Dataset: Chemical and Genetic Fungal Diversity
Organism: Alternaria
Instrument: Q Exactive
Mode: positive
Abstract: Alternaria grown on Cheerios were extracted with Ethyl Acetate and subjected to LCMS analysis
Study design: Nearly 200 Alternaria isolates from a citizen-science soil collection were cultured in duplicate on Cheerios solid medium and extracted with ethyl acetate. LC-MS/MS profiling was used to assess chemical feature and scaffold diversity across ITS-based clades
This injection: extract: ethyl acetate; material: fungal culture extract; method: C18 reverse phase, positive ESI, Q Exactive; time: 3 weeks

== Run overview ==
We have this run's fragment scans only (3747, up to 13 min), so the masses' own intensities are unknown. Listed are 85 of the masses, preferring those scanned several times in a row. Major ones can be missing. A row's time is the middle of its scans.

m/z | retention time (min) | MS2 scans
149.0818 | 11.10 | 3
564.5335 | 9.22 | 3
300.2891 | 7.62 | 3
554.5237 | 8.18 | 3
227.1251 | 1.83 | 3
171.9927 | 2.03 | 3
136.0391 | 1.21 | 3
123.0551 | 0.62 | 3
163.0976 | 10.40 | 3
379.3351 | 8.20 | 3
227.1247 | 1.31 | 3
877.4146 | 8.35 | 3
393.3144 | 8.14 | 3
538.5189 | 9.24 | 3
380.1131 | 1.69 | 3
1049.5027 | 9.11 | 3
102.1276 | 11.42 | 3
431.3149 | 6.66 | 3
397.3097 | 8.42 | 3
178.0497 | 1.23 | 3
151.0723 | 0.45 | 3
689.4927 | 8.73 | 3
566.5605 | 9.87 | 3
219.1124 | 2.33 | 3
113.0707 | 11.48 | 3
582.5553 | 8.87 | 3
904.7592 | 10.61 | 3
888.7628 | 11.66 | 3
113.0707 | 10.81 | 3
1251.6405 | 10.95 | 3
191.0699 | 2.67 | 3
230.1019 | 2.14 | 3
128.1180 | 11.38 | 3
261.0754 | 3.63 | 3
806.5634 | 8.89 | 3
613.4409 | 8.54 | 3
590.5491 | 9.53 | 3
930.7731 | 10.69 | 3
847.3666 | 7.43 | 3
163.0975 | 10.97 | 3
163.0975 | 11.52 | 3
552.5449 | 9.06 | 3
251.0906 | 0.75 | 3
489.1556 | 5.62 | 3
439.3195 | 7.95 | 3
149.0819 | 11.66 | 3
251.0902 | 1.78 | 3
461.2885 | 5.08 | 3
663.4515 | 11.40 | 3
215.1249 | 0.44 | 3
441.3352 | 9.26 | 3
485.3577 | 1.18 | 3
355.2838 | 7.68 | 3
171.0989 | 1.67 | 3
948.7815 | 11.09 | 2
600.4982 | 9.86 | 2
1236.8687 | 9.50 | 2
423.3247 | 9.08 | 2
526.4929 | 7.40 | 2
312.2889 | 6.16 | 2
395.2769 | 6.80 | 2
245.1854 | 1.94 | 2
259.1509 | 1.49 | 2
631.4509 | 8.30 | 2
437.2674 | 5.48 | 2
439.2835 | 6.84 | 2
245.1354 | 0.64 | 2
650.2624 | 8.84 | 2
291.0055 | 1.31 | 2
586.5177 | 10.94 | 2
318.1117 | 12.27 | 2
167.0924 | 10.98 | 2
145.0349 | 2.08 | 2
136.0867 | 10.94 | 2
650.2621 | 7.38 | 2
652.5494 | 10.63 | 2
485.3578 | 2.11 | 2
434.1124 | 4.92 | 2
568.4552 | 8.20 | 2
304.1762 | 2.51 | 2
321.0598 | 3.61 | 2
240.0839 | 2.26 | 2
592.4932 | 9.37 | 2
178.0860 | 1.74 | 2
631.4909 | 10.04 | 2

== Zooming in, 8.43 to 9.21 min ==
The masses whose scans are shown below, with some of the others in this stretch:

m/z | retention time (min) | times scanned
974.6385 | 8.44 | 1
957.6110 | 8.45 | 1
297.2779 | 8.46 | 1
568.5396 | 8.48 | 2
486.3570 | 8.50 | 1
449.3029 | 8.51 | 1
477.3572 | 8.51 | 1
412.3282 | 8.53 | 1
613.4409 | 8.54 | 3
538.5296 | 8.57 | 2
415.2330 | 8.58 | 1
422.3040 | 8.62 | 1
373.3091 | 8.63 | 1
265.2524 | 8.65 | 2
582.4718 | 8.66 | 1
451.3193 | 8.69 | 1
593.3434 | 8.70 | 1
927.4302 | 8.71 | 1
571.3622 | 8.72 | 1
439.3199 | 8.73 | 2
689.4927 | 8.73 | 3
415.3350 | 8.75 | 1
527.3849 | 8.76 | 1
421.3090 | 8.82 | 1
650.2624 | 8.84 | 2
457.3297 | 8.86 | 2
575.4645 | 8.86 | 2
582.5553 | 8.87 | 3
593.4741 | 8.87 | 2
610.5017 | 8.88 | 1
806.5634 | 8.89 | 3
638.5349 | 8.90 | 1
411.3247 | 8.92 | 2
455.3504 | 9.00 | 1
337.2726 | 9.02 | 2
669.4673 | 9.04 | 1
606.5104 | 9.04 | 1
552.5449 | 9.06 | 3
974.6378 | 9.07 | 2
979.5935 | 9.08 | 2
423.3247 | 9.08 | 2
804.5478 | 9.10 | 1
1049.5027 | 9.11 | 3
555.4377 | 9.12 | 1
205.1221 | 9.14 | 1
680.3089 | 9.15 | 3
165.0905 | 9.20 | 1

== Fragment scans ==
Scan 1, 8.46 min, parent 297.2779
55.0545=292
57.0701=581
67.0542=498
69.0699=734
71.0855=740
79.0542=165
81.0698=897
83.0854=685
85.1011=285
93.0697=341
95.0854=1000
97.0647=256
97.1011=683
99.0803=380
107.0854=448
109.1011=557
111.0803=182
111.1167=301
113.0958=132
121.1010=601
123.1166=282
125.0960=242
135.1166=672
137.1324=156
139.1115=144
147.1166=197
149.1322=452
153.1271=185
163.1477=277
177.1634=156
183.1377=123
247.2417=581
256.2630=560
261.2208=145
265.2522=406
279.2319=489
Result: Tentatively the lipid FA 18:1 methyl ester (C19H36O2, [M+H]+).
Peaks: m/z 55.0545 C4H7+ | m/z 57.0701 C4H9+ | m/z 67.0542 C5H7+ | m/z 69.0699 C5H9+ | m/z 71.0855 C5H11+ | m/z 79.0542 C6H7+ | m/z 81.0698 C6H9+ | m/z 83.0854 C6H11+ | m/z 85.1011 C6H13+ | m/z 93.0697 C7H9+ | m/z 95.0854 C7H11+ | m/z 97.0647 C6H9O+ | m/z 97.1011 C7H13+ | m/z 99.0803 C6H11O+ loss of C13H26O | m/z 107.0854 C8H11+ | m/z 109.1011 C8H13+ loss of C11H24O2 | m/z 111.0803 C7H11O+ loss of C12H26O | m/z 111.1167 C8H15+ loss of C11H22O2 | m/z 113.0958 C7H13O+ loss of C12H24O | m/z 123.1166 C9H15+ loss of C10H22O2 | m/z 125.0960 C8H13O+ loss of C11H24O | m/z 135.1166 C10H15+ | m/z 137.1324 C10H17+ loss of C9H20O2 | m/z 139.1115 C9H15O+ loss of C10H22O | m/z 147.1166 C11H15+ | m/z 149.1322 C11H17+ | m/z 153.1271 C10H17O+ loss of C9H20O | m/z 163.1477 C12H19+ | m/z 183.1377 C11H19O2+ loss of C8H18 | m/z 247.2417 C18H31+ | m/z 265.2522 C18H33O+ loss of CH4O

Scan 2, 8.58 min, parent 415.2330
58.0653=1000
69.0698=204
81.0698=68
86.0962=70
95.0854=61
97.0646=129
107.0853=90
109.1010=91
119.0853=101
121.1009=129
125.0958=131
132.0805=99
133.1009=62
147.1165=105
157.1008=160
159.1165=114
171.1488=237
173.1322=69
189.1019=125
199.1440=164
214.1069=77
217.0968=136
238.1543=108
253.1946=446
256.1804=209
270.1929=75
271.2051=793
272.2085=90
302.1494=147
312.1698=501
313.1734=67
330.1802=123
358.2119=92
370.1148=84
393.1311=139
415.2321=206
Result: [M+H]+ of C22H30N4O4; a weak lead is Tentoxin, CC(C)CC1NC(=O)C(C)N(C)C(=O)CNC(=O)C(=Cc2ccccc2)N(C)C1=O or something close to it. Class: Carboxylic acids and derivatives. A better scan would help confirm this.
Peaks: m/z 58.0653 C3H8N+ | m/z 69.0698 C5H9+ | m/z 81.0698 C6H9+ | m/z 86.0962 C5H12N+ | m/z 95.0854 C7H11+ | m/z 97.0646 C6H9O+ | m/z 107.0853 C8H11+ | m/z 109.1010 C8H13+ | m/z 119.0853 C9H11+ | m/z 125.0958 C8H13O+ | m/z 132.0805 C9H10N+ | m/z 133.1009 C10H13+ | m/z 147.1165 C11H15+ | m/z 157.1008 C12H13+ | m/z 159.1165 C12H15+ | m/z 171.1488 C9H19N2O+ | m/z 173.1322 C13H17+ | m/z 189.1019 C11H13N2O+ | m/z 199.1440 C10H19N2O2+ | m/z 214.1069 C10H16NO4+ | m/z 217.0968 C12H13N2O2+ loss of C10H18N2O2 | m/z 238.1543 C12H20N3O2+ loss of C10H11NO2 | m/z 253.1946 C19H25+ loss of C3H6N4O4 | m/z 256.1804 C16H22N3+ loss of C6H9NO4 | m/z 271.2051 C19H27O+ loss of C3H4N4O3 | m/z 302.1494 C16H20N3O3+ loss of C6H11NO | m/z 312.1698 C18H22N3O2+ loss of C4H9NO2 | m/z 330.1802 C18H24N3O3+ loss of C4H7NO | m/z 358.2119 C20H28N3O3+ loss of C2H3NO | m/z 415.2321 C22H31N4O4+ (precursor)

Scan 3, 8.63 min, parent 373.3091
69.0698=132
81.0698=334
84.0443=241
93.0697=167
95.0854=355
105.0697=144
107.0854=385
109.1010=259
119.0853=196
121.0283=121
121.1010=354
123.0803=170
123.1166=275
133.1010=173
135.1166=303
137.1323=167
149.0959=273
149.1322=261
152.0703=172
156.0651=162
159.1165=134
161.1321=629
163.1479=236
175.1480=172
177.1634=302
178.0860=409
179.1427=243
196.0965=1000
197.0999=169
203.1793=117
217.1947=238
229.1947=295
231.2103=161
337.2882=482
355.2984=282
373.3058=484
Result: Ion C25H41O2+, likely [M+H]+ of C25H40O2; structure open.
Peaks: m/z 69.0698 C5H9+ | m/z 81.0698 C6H9+ | m/z 93.0697 C7H9+ | m/z 95.0854 C7H11+ | m/z 105.0697 C8H9+ | m/z 107.0854 C8H11+ | m/z 109.1010 C8H13+ | m/z 119.0853 C9H11+ | m/z 121.0283 C7H5O2+ | m/z 123.0803 C8H11O+ | m/z 123.1166 C9H15+ | m/z 133.1010 C10H13+ | m/z 135.1166 C10H15+ | m/z 137.1323 C10H17+ | m/z 149.0959 C10H13O+ | m/z 149.1322 C11H17+ | m/z 159.1165 C12H15+ | m/z 161.1321 C12H17+ | m/z 163.1479 C12H19+ | m/z 175.1480 C13H19+ loss of C12H22O2 | m/z 177.1634 C13H21+ loss of C12H20O2 | m/z 179.1427 C12H19O+ loss of C13H22O | m/z 203.1793 C15H23+ loss of C10H18O2 | m/z 217.1947 C16H25+ loss of C9H16O2 | m/z 229.1947 C17H25+ loss of C8H16O2 | m/z 231.2103 C17H27+ loss of C8H14O2 | m/z 337.2882 C25H37+ loss of 2 H2O | m/z 355.2984 C25H39O+ loss of H2O | m/z 373.3058 C25H41O2+ (precursor)

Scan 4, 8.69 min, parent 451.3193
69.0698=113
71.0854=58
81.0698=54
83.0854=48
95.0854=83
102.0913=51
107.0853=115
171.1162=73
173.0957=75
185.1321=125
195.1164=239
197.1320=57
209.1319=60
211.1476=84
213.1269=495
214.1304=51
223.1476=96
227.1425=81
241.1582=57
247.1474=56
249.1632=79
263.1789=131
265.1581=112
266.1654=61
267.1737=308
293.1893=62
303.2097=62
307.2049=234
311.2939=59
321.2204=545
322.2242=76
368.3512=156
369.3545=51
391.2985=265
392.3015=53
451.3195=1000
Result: Ion formula probably C30H43O3+.
Peaks: m/z 69.0698 C5H9+ | m/z 71.0854 C5H11+ | m/z 81.0698 C6H9+ | m/z 83.0854 C6H11+ | m/z 95.0854 C7H11+ | m/z 107.0853 C8H11+ | m/z 171.1162 C13H15+ | m/z 173.0957 C12H13O+ | m/z 185.1321 C14H17+ | m/z 195.1164 C15H15+ | m/z 197.1320 C15H17+ | m/z 209.1319 C16H17+ | m/z 211.1476 C16H19+ | m/z 213.1269 C15H17O+ | m/z 223.1476 C17H19+ | m/z 227.1425 C16H19O+ | m/z 241.1582 C17H21O+ | m/z 247.1474 C19H19+ | m/z 249.1632 C19H21+ | m/z 263.1789 C20H23+ loss of C10H20O3 | m/z 265.1581 C19H21O+ loss of C11H22O2 | m/z 266.1654 C19H22O+• | m/z 267.1737 C19H23O+ loss of C11H20O2 | m/z 293.1893 C21H25O+ loss of C9H18O2 | m/z 303.2097 C23H27+ loss of C7H16O3 | m/z 307.2049 C22H27O+ loss of C8H16O2 | m/z 321.2204 C23H29O+ loss of C7H14O2 | m/z 391.2985 C28H39O+ loss of C2H4O2 | m/z 451.3195 C30H43O3+ (precursor)

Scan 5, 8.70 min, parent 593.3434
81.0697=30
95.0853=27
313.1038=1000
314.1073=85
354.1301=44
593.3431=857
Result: Ion C34H50NaO7+, likely [M+Na]+ of C34H50O7; structure open.
Peaks: m/z 313.1038 C16H18NaO5+ | m/z 593.3431 C34H50NaO7+ (precursor)

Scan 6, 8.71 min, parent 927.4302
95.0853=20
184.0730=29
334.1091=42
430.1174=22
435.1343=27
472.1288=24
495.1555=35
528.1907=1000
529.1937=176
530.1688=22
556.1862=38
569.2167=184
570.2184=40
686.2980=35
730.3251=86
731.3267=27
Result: Ion formula probably C44H72KO18+. Another ion of the same compound would help confirm this.

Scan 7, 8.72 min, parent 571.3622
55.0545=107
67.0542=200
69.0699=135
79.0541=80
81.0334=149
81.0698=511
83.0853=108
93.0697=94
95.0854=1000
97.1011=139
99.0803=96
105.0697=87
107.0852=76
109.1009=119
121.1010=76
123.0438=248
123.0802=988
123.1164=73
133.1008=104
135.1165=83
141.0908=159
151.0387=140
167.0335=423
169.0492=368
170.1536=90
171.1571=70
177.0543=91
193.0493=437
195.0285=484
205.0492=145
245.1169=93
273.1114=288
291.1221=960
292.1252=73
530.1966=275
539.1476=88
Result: Appears at about the same time as scan 5, and the two masses fit one molecule, C34H50O7, as [M+Na]+ there and [M+H]+ here. That would make the ion C34H51O7+.
Peaks: m/z 55.0545 C4H7+ | m/z 67.0542 C5H7+ | m/z 69.0699 C5H9+ | m/z 79.0541 C6H7+ | m/z 81.0334 C5H5O+ | m/z 81.0698 C6H9+ | m/z 83.0853 C6H11+ | m/z 93.0697 C7H9+ | m/z 95.0854 C7H11+ | m/z 97.1011 C7H13+ | m/z 99.0803 C6H11O+ | m/z 105.0697 C8H9+ | m/z 107.0852 C8H11+ | m/z 109.1009 C8H13+ | m/z 123.0438 C7H7O2+ | m/z 123.0802 C8H11O+ | m/z 123.1164 C9H15+ | m/z 133.1008 C10H13+ | m/z 135.1165 C10H15+ | m/z 141.0908 C8H13O2+ | m/z 151.0387 C8H7O3+ | m/z 167.0335 C8H7O4+ | m/z 169.0492 C8H9O4+ | m/z 177.0543 C10H9O3+ | m/z 193.0493 C10H9O4+ | m/z 195.0285 C9H7O5+ | m/z 205.0492 C11H9O4+ | m/z 245.1169 C15H17O3+ | m/z 273.1114 C16H17O4+ | m/z 291.1221 C16H19O5+

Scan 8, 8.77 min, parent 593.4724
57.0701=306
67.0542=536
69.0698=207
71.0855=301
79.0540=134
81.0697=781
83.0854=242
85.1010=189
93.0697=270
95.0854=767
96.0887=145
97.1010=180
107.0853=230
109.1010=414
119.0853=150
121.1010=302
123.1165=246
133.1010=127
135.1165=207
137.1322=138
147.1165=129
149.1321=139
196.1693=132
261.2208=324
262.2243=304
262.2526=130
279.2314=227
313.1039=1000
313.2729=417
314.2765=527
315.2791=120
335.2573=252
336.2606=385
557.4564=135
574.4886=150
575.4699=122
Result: By mass alone: 149.1321 C11H17+, 147.1165 C11H15+, 137.1322 C10H17+, 135.1165 C10H15+, 133.1010 C10H13+, 123.1165 C9H15+, 119.0853 C9H11+, 109.1010 C8H13+, 107.0853 C8H11+, 97.1010 C7H13+, 95.0854 C7H11+, 93.0697 C7H9+, 85.1010 C6H13+, 83.0854 C6H11+, 81.0697 C6H9+, 79.0540 C6H7+, 71.0855 C5H11+, 69.0698 C5H9+, 67.0542 C5H7+, 57.0701 C4H9+. Formula: undetermined. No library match.

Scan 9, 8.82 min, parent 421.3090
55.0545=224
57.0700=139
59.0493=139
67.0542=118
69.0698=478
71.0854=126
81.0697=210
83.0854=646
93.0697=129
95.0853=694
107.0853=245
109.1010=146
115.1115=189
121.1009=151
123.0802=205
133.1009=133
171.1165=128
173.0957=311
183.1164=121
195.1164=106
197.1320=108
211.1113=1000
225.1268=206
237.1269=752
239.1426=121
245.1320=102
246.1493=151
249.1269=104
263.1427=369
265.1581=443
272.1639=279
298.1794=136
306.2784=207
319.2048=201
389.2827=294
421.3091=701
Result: Ion formula probably C29H41O2+.
Peaks: m/z 55.0545 C4H7+ | m/z 57.0700 C4H9+ | m/z 59.0493 C3H7O+ | m/z 67.0542 C5H7+ | m/z 69.0698 C5H9+ | m/z 71.0854 C5H11+ | m/z 81.0697 C6H9+ | m/z 83.0854 C6H11+ | m/z 93.0697 C7H9+ | m/z 95.0853 C7H11+ | m/z 107.0853 C8H11+ | m/z 109.1010 C8H13+ | m/z 115.1115 C7H15O+ | m/z 123.0802 C8H11O+ | m/z 133.1009 C10H13+ | m/z 171.1165 C13H15+ | m/z 173.0957 C12H13O+ | m/z 183.1164 C14H15+ | m/z 195.1164 C15H15+ | m/z 197.1320 C15H17+ | m/z 211.1113 C15H15O+ | m/z 225.1268 C16H17O+ loss of C13H24O | m/z 237.1269 C17H17O+ loss of C12H24O | m/z 239.1426 C17H19O+ loss of C12H22O | m/z 249.1269 C18H17O+ loss of C11H24O | m/z 263.1427 C19H19O+ loss of C10H22O | m/z 265.1581 C19H21O+ loss of C10H20O | m/z 319.2048 C23H27O+ loss of C6H14O | m/z 389.2827 C28H37O+ loss of CH4O | m/z 421.3091 C29H41O2+ (precursor)
Structure candidates for C29H44O4 [M+H-2H2O]+, most likely first: COC1C2=CC(=O)CCC2(C)C2CCC3(C)C(=C2C1O)C(O)CC3C(C)C=CC(C)C(C)C (0.26) | none of these (0.74)

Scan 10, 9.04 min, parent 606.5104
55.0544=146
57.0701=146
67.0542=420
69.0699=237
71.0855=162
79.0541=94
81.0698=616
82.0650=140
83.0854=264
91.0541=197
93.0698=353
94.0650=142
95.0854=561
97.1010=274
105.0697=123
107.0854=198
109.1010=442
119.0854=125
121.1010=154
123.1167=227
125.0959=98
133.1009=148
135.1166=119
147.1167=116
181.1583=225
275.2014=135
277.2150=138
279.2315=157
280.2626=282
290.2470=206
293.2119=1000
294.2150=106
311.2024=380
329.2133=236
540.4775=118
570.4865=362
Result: Ion formula probably C37H68NO5+. A better scan would help confirm this.
Peaks: m/z 55.0544 C4H7+ | m/z 57.0701 C4H9+ | m/z 67.0542 C5H7+ | m/z 69.0699 C5H9+ | m/z 71.0855 C5H11+ | m/z 79.0541 C6H7+ | m/z 81.0698 C6H9+ | m/z 82.0650 C5H8N+ | m/z 83.0854 C6H11+ | m/z 91.0541 C7H7+ | m/z 93.0698 C7H9+ | m/z 94.0650 C6H8N+ | m/z 95.0854 C7H11+ | m/z 97.1010 C7H13+ | m/z 105.0697 C8H9+ | m/z 107.0854 C8H11+ | m/z 109.1010 C8H13+ | m/z 119.0854 C9H11+ | m/z 123.1167 C9H15+ | m/z 125.0959 C8H13O+ | m/z 133.1009 C10H13+ | m/z 135.1166 C10H15+ | m/z 147.1167 C11H15+ | m/z 181.1583 C12H21O+ | m/z 277.2150 C18H29O2+ | m/z 279.2315 C18H31O2+ | m/z 280.2626 C18H34NO+ | m/z 290.2470 C19H32NO+ | m/z 540.4775 C36H62NO2+ | m/z 570.4865 C37H64NO3+ loss of 2 H2O

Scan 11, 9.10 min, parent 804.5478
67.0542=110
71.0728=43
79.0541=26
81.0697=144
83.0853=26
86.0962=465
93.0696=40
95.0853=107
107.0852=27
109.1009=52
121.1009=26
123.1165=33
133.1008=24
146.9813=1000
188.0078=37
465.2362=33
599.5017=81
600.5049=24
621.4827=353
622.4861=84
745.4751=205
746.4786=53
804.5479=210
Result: Tentatively the lipid PC 36:4 (C44H80NO8P, [M+Na]+).
Peaks: m/z 67.0542 C5H7+ | m/z 81.0697 C6H9+ | m/z 86.0962 C5H12N+ | m/z 93.0696 C7H9+ | m/z 95.0853 C7H11+ | m/z 109.1009 C8H13+ | m/z 146.9813 C2H5NaO4P+ | m/z 745.4751 C41H71NaO8P+ loss of C3H9N | m/z 804.5479 C44H80NNaO8P+ (precursor)

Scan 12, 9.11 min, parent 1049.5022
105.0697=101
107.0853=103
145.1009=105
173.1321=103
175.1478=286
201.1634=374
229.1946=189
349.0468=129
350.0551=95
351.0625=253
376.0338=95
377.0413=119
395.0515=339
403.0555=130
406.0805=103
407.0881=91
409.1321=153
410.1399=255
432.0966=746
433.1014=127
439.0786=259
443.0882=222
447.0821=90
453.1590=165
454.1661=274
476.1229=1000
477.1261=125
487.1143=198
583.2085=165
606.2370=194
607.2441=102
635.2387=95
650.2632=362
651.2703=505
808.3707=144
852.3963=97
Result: By mass alone: 173.1321 C13H17+, 145.1009 C11H13+, 107.0853 C8H11+, 105.0697 C8H9+. Formula: undetermined. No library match.

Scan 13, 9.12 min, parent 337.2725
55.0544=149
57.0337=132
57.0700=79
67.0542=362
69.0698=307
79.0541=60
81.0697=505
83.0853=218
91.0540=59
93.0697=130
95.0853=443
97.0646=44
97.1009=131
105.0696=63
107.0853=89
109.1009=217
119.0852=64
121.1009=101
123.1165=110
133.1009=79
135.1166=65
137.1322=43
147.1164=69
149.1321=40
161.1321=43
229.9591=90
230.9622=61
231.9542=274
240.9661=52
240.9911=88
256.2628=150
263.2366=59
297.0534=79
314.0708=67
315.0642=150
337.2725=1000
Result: Tentatively the lipid MG 18:2 (C21H38O4, [M+H-H2O]+).
Peaks: m/z 55.0544 C4H7+ | m/z 57.0337 C3H5O+ | m/z 57.0700 C4H9+ | m/z 67.0542 C5H7+ | m/z 69.0698 C5H9+ | m/z 79.0541 C6H7+ | m/z 81.0697 C6H9+ | m/z 83.0853 C6H11+ | m/z 91.0540 C7H7+ | m/z 93.0697 C7H9+ | m/z 95.0853 C7H11+ | m/z 97.0646 C6H9O+ | m/z 97.1009 C7H13+ | m/z 105.0696 C8H9+ | m/z 107.0853 C8H11+ | m/z 109.1009 C8H13+ | m/z 119.0852 C9H11+ | m/z 123.1165 C9H15+ | m/z 133.1009 C10H13+ | m/z 135.1166 C10H15+ | m/z 137.1322 C10H17+ | m/z 147.1164 C11H15+ loss of C10H22O3 | m/z 149.1321 C11H17+ loss of C10H20O3 | m/z 161.1321 C12H17+ loss of C9H20O3 | m/z 263.2366 C18H31O+ loss of C3H6O2 | m/z 337.2725 C21H37O3+ (precursor)

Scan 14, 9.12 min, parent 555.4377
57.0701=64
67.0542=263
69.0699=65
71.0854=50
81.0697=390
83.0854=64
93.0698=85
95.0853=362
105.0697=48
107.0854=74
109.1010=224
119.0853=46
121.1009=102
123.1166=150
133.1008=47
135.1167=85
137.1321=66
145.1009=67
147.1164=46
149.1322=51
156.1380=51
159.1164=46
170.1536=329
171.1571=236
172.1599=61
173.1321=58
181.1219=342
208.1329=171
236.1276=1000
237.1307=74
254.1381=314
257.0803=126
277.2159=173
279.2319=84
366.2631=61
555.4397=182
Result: By mass alone: 173.1321 C13H17+, 170.1536 C10H20NO+, 156.1380 C9H18NO+, 149.1322 C11H17+, 145.1009 C11H13+, 137.1321 C10H17+, 135.1167 C10H15+, 123.1166 C9H15+, 109.1010 C8H13+, 107.0854 C8H11+, 95.0853 C7H11+, 93.0698 C7H9+, 83.0854 C6H11+, 81.0697 C6H9+, 69.0699 C5H9+, 67.0542 C5H7+, 57.0701 C4H9+. Formula: undetermined. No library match.

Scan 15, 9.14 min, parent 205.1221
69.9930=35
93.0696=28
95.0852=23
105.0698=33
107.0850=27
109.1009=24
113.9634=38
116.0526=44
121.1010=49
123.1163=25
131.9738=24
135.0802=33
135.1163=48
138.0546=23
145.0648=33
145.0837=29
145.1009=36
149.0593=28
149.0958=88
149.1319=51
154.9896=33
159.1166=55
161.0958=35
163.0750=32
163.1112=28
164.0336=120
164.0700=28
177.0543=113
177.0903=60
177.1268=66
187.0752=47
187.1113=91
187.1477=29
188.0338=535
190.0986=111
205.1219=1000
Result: The ion is C13H17O2+.

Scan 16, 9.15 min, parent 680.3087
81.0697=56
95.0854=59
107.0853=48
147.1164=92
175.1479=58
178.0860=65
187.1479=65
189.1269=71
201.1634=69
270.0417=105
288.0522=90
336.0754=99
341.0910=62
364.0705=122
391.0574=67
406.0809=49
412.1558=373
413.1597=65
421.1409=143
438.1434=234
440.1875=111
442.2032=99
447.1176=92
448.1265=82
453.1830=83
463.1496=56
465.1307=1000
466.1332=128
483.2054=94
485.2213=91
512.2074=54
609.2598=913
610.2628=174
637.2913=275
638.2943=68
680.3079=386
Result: By mass alone: 147.1164 C11H15+, 95.0854 C7H11+, 81.0697 C6H9+. Formula: undetermined. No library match.

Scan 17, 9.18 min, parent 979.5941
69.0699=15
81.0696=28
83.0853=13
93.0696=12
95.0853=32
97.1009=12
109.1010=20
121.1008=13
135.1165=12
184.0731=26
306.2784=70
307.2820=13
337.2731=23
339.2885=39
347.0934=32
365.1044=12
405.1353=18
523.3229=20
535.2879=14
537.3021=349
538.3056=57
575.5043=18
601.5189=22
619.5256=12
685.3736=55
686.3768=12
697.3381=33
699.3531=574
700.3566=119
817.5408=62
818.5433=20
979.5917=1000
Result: Precursor loses C6H10O5 to 817.5408. By mass alone: 95.0853 C7H11+. Formula: undetermined. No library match.

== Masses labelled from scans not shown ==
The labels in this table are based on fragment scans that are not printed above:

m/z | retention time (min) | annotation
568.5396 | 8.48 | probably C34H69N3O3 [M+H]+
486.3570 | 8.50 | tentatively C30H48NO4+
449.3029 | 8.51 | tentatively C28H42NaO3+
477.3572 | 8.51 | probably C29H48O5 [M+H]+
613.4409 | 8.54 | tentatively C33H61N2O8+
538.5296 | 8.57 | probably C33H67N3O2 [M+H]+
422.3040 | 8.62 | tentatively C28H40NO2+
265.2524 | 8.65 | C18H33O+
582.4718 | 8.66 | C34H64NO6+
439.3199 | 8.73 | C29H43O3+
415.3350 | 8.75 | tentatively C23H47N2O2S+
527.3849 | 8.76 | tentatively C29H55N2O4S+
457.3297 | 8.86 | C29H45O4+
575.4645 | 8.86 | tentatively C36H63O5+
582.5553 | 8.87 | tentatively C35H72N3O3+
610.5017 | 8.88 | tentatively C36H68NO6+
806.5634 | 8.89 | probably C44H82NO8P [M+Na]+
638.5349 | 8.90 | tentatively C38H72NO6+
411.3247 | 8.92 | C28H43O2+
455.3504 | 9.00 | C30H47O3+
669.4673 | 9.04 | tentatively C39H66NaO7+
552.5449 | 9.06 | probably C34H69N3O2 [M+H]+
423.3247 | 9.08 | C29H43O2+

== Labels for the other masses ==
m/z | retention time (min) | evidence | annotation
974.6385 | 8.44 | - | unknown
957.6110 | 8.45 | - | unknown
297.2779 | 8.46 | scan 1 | tentatively FA 18:1 methyl ester, C19H36O2 [M+H]+
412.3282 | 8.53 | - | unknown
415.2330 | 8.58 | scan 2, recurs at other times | tentatively Tentoxin or an isomer, C22H30N4O4 [M+H]+ (perhaps background, or a peak's tail)
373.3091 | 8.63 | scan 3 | probably C25H40O2 [M+H]+
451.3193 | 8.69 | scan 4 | tentatively C30H43O3+
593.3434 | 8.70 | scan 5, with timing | probably [M+Na]+ of the molecule that gives 571.3622 (C34H50O7)
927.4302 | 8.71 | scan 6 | tentatively C44H72KO18+
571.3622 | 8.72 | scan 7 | probably C34H50O7 [M+H]+
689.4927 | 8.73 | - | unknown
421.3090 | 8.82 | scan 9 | tentatively C29H41O2+
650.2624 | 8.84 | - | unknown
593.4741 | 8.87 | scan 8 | unknown
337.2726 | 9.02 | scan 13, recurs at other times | tentatively MG 18:2, C21H38O4 [M+H-H2O]+ (perhaps background, or a peak's tail)
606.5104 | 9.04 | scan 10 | tentatively C37H68NO5+
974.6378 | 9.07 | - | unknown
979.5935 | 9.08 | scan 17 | unknown
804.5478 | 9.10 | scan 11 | tentatively PC 36:4, C44H80NO8P [M+Na]+
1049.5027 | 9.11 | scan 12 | unknown
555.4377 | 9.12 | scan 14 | unknown
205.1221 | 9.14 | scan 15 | probably C13H17O2+
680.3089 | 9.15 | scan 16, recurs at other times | unknown (perhaps background, or a peak's tail)
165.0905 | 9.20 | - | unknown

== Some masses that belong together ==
- At 8.72 min, 2 masses probably come from one molecule, C34H50O7: 571.3622 [M+H]+ and 593.3434 [M+Na]+.